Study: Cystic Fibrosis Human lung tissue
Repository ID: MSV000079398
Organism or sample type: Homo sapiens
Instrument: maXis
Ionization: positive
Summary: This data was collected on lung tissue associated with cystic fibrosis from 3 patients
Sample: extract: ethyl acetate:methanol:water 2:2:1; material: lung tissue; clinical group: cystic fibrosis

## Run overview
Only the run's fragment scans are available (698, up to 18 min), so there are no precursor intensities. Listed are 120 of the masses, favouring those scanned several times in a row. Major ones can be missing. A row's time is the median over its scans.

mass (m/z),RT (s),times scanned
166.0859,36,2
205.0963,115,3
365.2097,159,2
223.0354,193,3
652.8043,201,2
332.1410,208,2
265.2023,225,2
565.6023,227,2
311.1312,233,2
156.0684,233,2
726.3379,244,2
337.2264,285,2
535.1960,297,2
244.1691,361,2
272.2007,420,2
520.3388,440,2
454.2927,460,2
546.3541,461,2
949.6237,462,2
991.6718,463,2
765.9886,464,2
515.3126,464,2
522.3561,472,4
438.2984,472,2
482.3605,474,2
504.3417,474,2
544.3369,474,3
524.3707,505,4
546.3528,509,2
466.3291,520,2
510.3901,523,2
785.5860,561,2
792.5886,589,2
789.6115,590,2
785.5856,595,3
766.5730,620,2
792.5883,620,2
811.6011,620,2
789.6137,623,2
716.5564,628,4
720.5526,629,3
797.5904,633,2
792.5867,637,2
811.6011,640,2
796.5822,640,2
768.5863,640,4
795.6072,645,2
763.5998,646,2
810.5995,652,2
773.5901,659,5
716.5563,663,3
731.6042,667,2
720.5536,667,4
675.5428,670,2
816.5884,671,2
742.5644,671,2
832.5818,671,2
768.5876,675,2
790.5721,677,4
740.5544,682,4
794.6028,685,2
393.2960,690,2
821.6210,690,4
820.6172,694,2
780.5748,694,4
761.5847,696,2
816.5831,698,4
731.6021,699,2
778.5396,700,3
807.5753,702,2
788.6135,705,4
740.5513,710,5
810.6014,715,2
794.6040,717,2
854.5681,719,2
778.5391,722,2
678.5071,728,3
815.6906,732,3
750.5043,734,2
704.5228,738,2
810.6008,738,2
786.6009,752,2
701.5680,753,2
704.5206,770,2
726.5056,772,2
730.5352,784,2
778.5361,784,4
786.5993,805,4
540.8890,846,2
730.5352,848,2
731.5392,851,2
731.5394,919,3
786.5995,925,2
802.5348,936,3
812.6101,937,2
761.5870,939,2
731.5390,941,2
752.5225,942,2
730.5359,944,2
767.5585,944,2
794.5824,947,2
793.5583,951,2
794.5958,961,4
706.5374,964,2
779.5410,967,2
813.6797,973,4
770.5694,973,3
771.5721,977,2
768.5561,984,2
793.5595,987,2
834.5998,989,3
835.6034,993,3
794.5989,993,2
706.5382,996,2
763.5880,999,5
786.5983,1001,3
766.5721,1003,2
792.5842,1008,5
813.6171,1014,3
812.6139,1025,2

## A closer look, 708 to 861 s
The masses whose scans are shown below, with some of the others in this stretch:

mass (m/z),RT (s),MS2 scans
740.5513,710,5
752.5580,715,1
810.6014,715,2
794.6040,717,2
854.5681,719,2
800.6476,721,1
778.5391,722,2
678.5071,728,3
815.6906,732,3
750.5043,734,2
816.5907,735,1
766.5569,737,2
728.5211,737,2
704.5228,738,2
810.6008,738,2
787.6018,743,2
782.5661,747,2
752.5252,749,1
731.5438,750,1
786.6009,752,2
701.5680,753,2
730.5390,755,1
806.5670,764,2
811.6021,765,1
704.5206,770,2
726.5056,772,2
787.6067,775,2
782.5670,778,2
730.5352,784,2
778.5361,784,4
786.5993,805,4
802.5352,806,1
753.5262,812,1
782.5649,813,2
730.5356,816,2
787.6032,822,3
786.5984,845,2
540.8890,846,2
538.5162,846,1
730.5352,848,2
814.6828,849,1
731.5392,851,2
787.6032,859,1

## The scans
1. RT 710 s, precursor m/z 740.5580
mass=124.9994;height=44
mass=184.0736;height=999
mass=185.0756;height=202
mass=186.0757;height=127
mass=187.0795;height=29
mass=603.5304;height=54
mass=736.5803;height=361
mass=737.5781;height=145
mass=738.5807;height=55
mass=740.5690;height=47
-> Level 3: PC O-34:4 | C42H78NO7P | [M+H]+. Only the total of carbons and double bonds is known.

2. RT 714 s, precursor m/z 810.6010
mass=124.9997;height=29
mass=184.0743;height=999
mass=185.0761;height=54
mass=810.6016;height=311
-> phosphatidylcholine; PC 38:4; C46H84NO8P; [M+H]+.

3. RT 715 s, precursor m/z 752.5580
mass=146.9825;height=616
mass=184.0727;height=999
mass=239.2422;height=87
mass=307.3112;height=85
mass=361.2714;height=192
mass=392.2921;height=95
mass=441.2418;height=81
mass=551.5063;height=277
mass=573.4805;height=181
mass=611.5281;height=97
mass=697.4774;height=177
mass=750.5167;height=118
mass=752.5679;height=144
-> Composition C43H79NO7P+; not identified further. Estimated probability 0.93.
Fragment ions:
- m/z 361.2714 C23H37O3+
- m/z 441.2418 C23H38O6P+

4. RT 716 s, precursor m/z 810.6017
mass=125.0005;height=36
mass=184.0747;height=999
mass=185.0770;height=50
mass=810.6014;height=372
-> Ion C46H85NO8P+, likely [M+H]+ of C46H84NO8P; structure open. Estimated probability 0.97.

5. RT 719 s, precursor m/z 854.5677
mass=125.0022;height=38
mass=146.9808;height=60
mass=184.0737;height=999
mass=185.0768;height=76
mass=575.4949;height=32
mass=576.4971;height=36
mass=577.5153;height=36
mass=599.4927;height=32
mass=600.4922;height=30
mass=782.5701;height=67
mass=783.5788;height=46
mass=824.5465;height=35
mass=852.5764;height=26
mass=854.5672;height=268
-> Appears at about the same time as scan 2, and the two masses fit one molecule, C46H84NO8P, as [M+H]+ there and [M+2Na-H]+ here. Going by this scan only: [M+H]+ of PC 42:10, C50H80NO8P. Estimated probability 0.94.

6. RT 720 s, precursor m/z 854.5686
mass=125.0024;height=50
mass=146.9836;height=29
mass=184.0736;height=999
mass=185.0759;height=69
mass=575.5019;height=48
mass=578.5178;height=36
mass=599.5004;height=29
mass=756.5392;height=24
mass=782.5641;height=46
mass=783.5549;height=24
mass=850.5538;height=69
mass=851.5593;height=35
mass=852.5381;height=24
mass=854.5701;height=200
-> Elutes with scan 2, and the two masses fit one molecule, C46H84NO8P, as [M+H]+ there and [M+2Na-H]+ here. From this scan alone: [M+H]+ of PC 42:10, C50H80NO8P. Estimated probability 0.91.
Fragment ions:
- m/z 575.5019 C37H67O4+
- m/z 854.5701 C50H81NO8P+ (precursor)

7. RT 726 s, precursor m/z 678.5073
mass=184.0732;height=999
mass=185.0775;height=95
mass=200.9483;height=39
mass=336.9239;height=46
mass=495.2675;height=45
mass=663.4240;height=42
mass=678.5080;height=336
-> PC 28:0, C36H72NO8P, [M+H]+; phosphatidylcholine by its class-specific fragments. Only the total of carbons and double bonds is known.

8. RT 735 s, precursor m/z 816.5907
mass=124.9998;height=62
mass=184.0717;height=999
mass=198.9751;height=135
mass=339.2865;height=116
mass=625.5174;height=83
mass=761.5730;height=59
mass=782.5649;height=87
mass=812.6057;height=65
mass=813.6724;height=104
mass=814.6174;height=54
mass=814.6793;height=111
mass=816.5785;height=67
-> Best ion formula, uncertain: C46H84NNaO7P+. This ion alone may not settle the call. Estimated probability 0.72.
Fragment ions:
- m/z 198.9751 C5H5NaO5P+
- m/z 816.5785 C46H84NNaO7P+ (precursor)

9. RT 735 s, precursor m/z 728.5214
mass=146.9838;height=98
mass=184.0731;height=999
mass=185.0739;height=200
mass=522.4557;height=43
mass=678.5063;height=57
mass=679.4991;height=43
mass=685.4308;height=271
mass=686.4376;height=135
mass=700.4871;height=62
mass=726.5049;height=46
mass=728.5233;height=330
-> Ion C40H75NO8P+, likely [M+H]+ of C40H74NO8P; structure open. Estimated probability 0.92.
Fragment ions:
- m/z 678.5063 C36H73NO8P+ loss of C4H2
- m/z 700.4871 C38H71NO8P+ loss of C2H4
- m/z 728.5233 C40H75NO8P+ (precursor)

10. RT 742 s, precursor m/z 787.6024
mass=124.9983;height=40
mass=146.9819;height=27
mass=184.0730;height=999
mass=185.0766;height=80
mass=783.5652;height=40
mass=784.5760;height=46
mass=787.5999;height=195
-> Composition C44H85NO8P+; not identified further. What was isolated is the M+1 isotope of that ion. Estimated probability 0.92.

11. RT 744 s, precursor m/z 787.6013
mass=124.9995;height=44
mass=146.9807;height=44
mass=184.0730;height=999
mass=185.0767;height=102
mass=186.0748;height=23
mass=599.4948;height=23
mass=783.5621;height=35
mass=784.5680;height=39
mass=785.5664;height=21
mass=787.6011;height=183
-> Composition C44H85NO8P+; not identified further. Estimated probability 0.93. Class: Glycerophospholipids. What was isolated is the M+1 isotope of that ion.

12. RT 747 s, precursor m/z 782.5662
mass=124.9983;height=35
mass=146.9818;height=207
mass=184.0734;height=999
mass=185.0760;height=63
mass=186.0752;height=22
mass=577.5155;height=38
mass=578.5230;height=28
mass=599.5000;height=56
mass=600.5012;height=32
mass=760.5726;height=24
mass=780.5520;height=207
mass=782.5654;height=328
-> Best ion formula, uncertain: C44H81NO8P+. Estimated probability 0.70.
Fragment ions:
- m/z 599.5000 C39H67O4+ loss of C5H14NO4P
- m/z 782.5654 C44H81NO8P+ (precursor)

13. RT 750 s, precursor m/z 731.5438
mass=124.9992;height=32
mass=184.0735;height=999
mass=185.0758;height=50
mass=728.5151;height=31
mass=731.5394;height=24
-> Ion C40H77NO8P+, likely [M+H]+ of C40H76NO8P; structure open. What was isolated is the M+1 isotope of that ion. Estimated probability 0.75.

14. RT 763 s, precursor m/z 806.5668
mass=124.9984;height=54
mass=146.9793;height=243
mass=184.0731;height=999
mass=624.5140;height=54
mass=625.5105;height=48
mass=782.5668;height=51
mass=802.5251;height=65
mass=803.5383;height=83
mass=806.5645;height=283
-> Ion C46H81NO8P+, likely [M+H]+ of C46H80NO8P; structure open. Estimated probability 0.89.

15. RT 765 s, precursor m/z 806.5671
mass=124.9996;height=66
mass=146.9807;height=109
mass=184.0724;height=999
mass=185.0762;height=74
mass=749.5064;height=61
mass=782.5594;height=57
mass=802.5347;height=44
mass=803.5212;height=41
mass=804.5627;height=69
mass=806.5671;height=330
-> Ion C46H81NO8P+, likely [M+H]+ of C46H80NO8P; structure open. Estimated probability 0.89. Class: Glycerophospholipids.
Fragment ions:
- m/z 749.5064 C43H74O8P+ loss of C3H7N

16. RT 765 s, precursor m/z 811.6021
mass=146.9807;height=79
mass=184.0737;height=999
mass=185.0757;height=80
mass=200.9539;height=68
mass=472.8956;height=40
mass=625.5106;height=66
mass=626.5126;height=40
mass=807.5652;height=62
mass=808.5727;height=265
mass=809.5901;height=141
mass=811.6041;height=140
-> Likely the lipid PC 38:4 (C46H84NO8P, [M+H]+). What was isolated is the M+1 isotope of that ion. Estimated probability 0.89.

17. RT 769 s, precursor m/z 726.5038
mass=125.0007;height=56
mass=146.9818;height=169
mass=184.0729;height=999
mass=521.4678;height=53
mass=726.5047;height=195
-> Best ion formula, uncertain: C38H74NNaO8P+. This ion alone may not settle the call. Estimated probability 0.82.

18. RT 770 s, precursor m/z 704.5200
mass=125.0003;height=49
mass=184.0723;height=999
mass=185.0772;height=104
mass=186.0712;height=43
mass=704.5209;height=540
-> Ion C38H75NO8P+, likely [M+H]+ of C38H74NO8P; structure open. Estimated probability 0.79.

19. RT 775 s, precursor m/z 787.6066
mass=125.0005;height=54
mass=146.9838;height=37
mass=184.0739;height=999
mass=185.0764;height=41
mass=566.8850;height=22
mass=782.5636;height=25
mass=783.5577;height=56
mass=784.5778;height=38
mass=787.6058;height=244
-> Best ion formula, uncertain: C44H85NO8P+. What was isolated is the M+1 isotope of that ion. Estimated probability 0.76.

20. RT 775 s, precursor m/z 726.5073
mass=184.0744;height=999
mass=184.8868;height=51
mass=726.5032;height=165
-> Elutes with scan 18, and together they fit one molecule, C38H74NO8P, as [M+H]+ there and [M+Na]+ here. The ion is then C38H74NNaO8P+.

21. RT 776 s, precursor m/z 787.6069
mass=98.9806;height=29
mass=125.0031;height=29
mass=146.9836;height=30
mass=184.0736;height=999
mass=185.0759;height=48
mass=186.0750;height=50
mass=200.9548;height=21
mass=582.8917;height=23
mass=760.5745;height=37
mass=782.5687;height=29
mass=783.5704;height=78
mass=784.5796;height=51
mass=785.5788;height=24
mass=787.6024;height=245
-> Best ion formula, uncertain: C44H85NO8P+. What was isolated is the M+1 isotope of that ion. Estimated probability 0.76.

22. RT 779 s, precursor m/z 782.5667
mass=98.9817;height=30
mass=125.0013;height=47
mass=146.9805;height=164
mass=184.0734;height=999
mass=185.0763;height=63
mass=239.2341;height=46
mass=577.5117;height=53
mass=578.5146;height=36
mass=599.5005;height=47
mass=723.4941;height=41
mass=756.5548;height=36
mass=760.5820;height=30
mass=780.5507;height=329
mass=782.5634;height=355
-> Best ion formula, uncertain: C44H81NO8P+. Estimated probability 0.70.
Fragment ions:
- m/z 599.5005 C39H67O4+ loss of C5H14NO4P
- m/z 723.4941 C41H72O8P+ loss of C3H9N
- m/z 782.5634 C44H81NO8P+ (precursor)

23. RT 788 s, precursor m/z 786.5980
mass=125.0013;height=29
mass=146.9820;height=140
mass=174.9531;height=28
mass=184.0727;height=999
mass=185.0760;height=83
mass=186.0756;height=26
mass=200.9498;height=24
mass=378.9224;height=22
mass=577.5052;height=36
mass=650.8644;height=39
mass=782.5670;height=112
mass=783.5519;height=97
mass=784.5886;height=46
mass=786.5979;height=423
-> Best ion formula, uncertain: C44H85NO8P+. This scan alone may not settle the call. Estimated probability 0.83.

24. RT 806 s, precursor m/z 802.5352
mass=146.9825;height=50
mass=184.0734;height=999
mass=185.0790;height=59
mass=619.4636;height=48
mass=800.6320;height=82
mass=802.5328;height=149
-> Ion C46H77NO8P+, likely [M+H]+ of C46H76NO8P; structure open. Estimated probability 0.78.

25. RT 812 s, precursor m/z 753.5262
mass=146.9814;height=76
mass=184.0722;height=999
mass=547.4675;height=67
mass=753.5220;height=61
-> Best ion formula, uncertain: C42H75NO8P+. What was isolated is the M+1 isotope of that ion. Estimated probability 0.50.

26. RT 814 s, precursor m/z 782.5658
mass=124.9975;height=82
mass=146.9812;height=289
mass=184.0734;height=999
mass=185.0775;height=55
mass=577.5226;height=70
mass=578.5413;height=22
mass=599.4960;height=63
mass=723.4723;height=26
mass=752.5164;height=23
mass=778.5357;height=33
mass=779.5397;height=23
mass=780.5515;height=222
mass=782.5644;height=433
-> Best ion formula, uncertain: C44H81NO8P+. Estimated probability 0.70.
Fragment ions:
- m/z 577.5226 C37H69O4+
- m/z 782.5644 C44H81NO8P+ (precursor)

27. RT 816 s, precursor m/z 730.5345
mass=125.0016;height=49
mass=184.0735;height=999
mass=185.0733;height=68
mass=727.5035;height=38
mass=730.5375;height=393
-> Likely the lipid PC 32:2 (C40H76NO8P, [M+H]+). Estimated probability 0.88.

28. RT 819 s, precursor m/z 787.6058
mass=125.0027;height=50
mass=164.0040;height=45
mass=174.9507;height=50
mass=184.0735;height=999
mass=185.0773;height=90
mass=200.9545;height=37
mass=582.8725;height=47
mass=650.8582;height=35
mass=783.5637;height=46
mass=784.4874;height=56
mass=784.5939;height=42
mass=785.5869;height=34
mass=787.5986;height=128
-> Composition C44H85NO8P+; not identified further. Estimated probability 0.90. Class: Glycerophospholipids. What was isolated is the M+1 isotope of that ion.

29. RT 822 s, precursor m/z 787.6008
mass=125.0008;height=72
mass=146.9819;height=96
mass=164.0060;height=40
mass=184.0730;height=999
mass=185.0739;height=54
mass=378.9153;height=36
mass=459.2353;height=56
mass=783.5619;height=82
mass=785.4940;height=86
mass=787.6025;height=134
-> Best ion formula, uncertain: C44H85NO8P+. What was isolated is the M+1 isotope of that ion. Estimated probability 0.89.

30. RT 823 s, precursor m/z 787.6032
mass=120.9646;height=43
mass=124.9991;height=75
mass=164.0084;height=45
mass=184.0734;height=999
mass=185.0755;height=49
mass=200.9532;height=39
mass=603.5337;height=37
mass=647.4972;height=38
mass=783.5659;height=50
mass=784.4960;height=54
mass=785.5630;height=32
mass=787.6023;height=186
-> Best ion formula, uncertain: C44H85NO8P+. What was isolated is the M+1 isotope of that ion. Estimated probability 0.83.

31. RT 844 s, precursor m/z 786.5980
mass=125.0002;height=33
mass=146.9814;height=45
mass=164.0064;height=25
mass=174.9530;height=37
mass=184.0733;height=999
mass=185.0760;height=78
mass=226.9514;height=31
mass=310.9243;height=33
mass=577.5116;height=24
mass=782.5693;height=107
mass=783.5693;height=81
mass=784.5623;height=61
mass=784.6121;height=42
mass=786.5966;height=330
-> Composition C44H85NO8P+; not identified further. This scan alone may not settle the call. Estimated probability 0.91.

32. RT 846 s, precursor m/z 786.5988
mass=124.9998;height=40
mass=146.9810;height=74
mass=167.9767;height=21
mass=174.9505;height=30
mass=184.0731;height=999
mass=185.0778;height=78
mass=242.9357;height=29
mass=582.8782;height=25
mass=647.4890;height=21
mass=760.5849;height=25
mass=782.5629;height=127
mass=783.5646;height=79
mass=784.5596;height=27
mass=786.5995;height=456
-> Composition C44H85NO8P+; not identified further. This scan alone may not settle the call. Estimated probability 0.94.

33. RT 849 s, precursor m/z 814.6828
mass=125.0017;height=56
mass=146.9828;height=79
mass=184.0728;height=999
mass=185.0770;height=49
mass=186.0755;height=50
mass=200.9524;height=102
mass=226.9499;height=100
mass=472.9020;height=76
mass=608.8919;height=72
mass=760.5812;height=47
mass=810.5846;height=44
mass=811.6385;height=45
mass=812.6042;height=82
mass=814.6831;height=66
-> Best ion formula, uncertain: C47H94N2O6P+. What was isolated is the M+1 isotope of that ion. Estimated probability 0.65.

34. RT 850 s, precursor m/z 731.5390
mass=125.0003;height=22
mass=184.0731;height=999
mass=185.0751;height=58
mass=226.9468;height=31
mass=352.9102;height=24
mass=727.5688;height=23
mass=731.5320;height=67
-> Likely the lipid PC 32:2 (C40H76NO8P, [M+H]+). What was isolated is the M+1 isotope of that ion. Estimated probability 0.81.

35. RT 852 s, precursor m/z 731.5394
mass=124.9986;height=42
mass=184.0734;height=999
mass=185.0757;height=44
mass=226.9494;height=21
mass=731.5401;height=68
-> Likely the lipid PC 32:2 (C40H76NO8P, [M+H]+). What was isolated is the M+1 isotope of that ion. Estimated probability 0.82.

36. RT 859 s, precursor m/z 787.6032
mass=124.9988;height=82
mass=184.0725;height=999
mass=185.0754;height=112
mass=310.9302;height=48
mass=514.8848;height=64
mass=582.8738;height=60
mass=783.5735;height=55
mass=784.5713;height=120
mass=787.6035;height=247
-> Composition C44H85NO8P+; not identified further. Estimated probability 0.91. Class: Glycerophospholipids. What was isolated is the M+1 isotope of that ion.

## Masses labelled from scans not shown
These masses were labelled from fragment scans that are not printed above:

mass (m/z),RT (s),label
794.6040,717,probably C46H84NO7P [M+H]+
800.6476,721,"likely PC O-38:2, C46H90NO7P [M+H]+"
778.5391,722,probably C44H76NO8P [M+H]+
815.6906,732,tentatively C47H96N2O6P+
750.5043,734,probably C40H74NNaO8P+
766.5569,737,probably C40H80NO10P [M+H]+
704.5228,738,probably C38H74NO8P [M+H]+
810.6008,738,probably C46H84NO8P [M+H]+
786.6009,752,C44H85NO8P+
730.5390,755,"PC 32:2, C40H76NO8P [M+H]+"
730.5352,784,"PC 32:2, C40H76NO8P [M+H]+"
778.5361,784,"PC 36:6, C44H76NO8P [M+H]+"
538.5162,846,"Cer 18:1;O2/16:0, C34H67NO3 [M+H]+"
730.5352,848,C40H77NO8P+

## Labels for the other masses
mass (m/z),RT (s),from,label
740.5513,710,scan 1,"PC O-34:4, C42H78NO7P [M+H]+"
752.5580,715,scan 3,C43H79NO7P+
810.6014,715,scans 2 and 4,"PC 38:4, C46H84NO8P [M+H]+"
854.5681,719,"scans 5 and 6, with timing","PC 42:10, C50H80NO8P [M+H]+, though it may just be [M+2Na-H]+ of the molecule that gives 810.6014 (PC 38:4)"
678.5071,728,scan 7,"PC 28:0, C36H72NO8P [M+H]+"
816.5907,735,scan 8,tentatively C46H84NNaO7P+
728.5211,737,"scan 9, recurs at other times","probably C40H74NO8P [M+H]+ (perhaps background, or a peak's tail)"
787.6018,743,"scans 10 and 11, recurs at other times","perhaps an isotope peak of C44H85NO8P+ (perhaps background, or a peak's tail)"
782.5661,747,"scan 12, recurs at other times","tentatively C44H81NO8P+ (perhaps background, or a peak's tail)"
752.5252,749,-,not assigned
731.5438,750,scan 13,perhaps an isotope peak of C40H77NO8P+
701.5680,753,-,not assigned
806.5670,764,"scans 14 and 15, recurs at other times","probably C46H80NO8P [M+H]+ (perhaps background, or a peak's tail)"
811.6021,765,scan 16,perhaps an isotope peak of C46H85NO8P+
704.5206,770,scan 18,probably C38H74NO8P [M+H]+
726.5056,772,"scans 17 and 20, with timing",probably [M+Na]+ of the molecule that gives 704.5206 (C38H74NO8P)
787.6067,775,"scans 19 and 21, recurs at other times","perhaps an isotope peak of C44H85NO8P+ (perhaps background, or a peak's tail)"
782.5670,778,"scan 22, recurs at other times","tentatively C44H81NO8P+ (perhaps background, or a peak's tail)"
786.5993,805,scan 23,tentatively C44H85NO8P+
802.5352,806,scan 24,probably C46H76NO8P [M+H]+
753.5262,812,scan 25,perhaps an isotope peak of C42H75NO8P+
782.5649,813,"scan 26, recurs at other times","tentatively C44H81NO8P+ (perhaps background, or a peak's tail)"
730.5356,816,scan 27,"likely PC 32:2, C40H76NO8P [M+H]+"
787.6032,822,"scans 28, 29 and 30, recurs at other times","perhaps an isotope peak of C44H85NO8P+ (perhaps background, or a peak's tail)"
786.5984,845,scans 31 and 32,probably C44H85NO8P+
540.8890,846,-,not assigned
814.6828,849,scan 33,perhaps an isotope peak of C47H94N2O6P+
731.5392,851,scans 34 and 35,perhaps an isotope peak of C40H77NO8P+
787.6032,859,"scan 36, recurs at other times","perhaps an isotope peak of C44H85NO8P+ (perhaps background, or a peak's tail)"

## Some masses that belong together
- At 770 s, 2 masses probably come from one molecule, C38H74NO8P: 704.5206 [M+H]+ and 726.5056 [M+Na]+.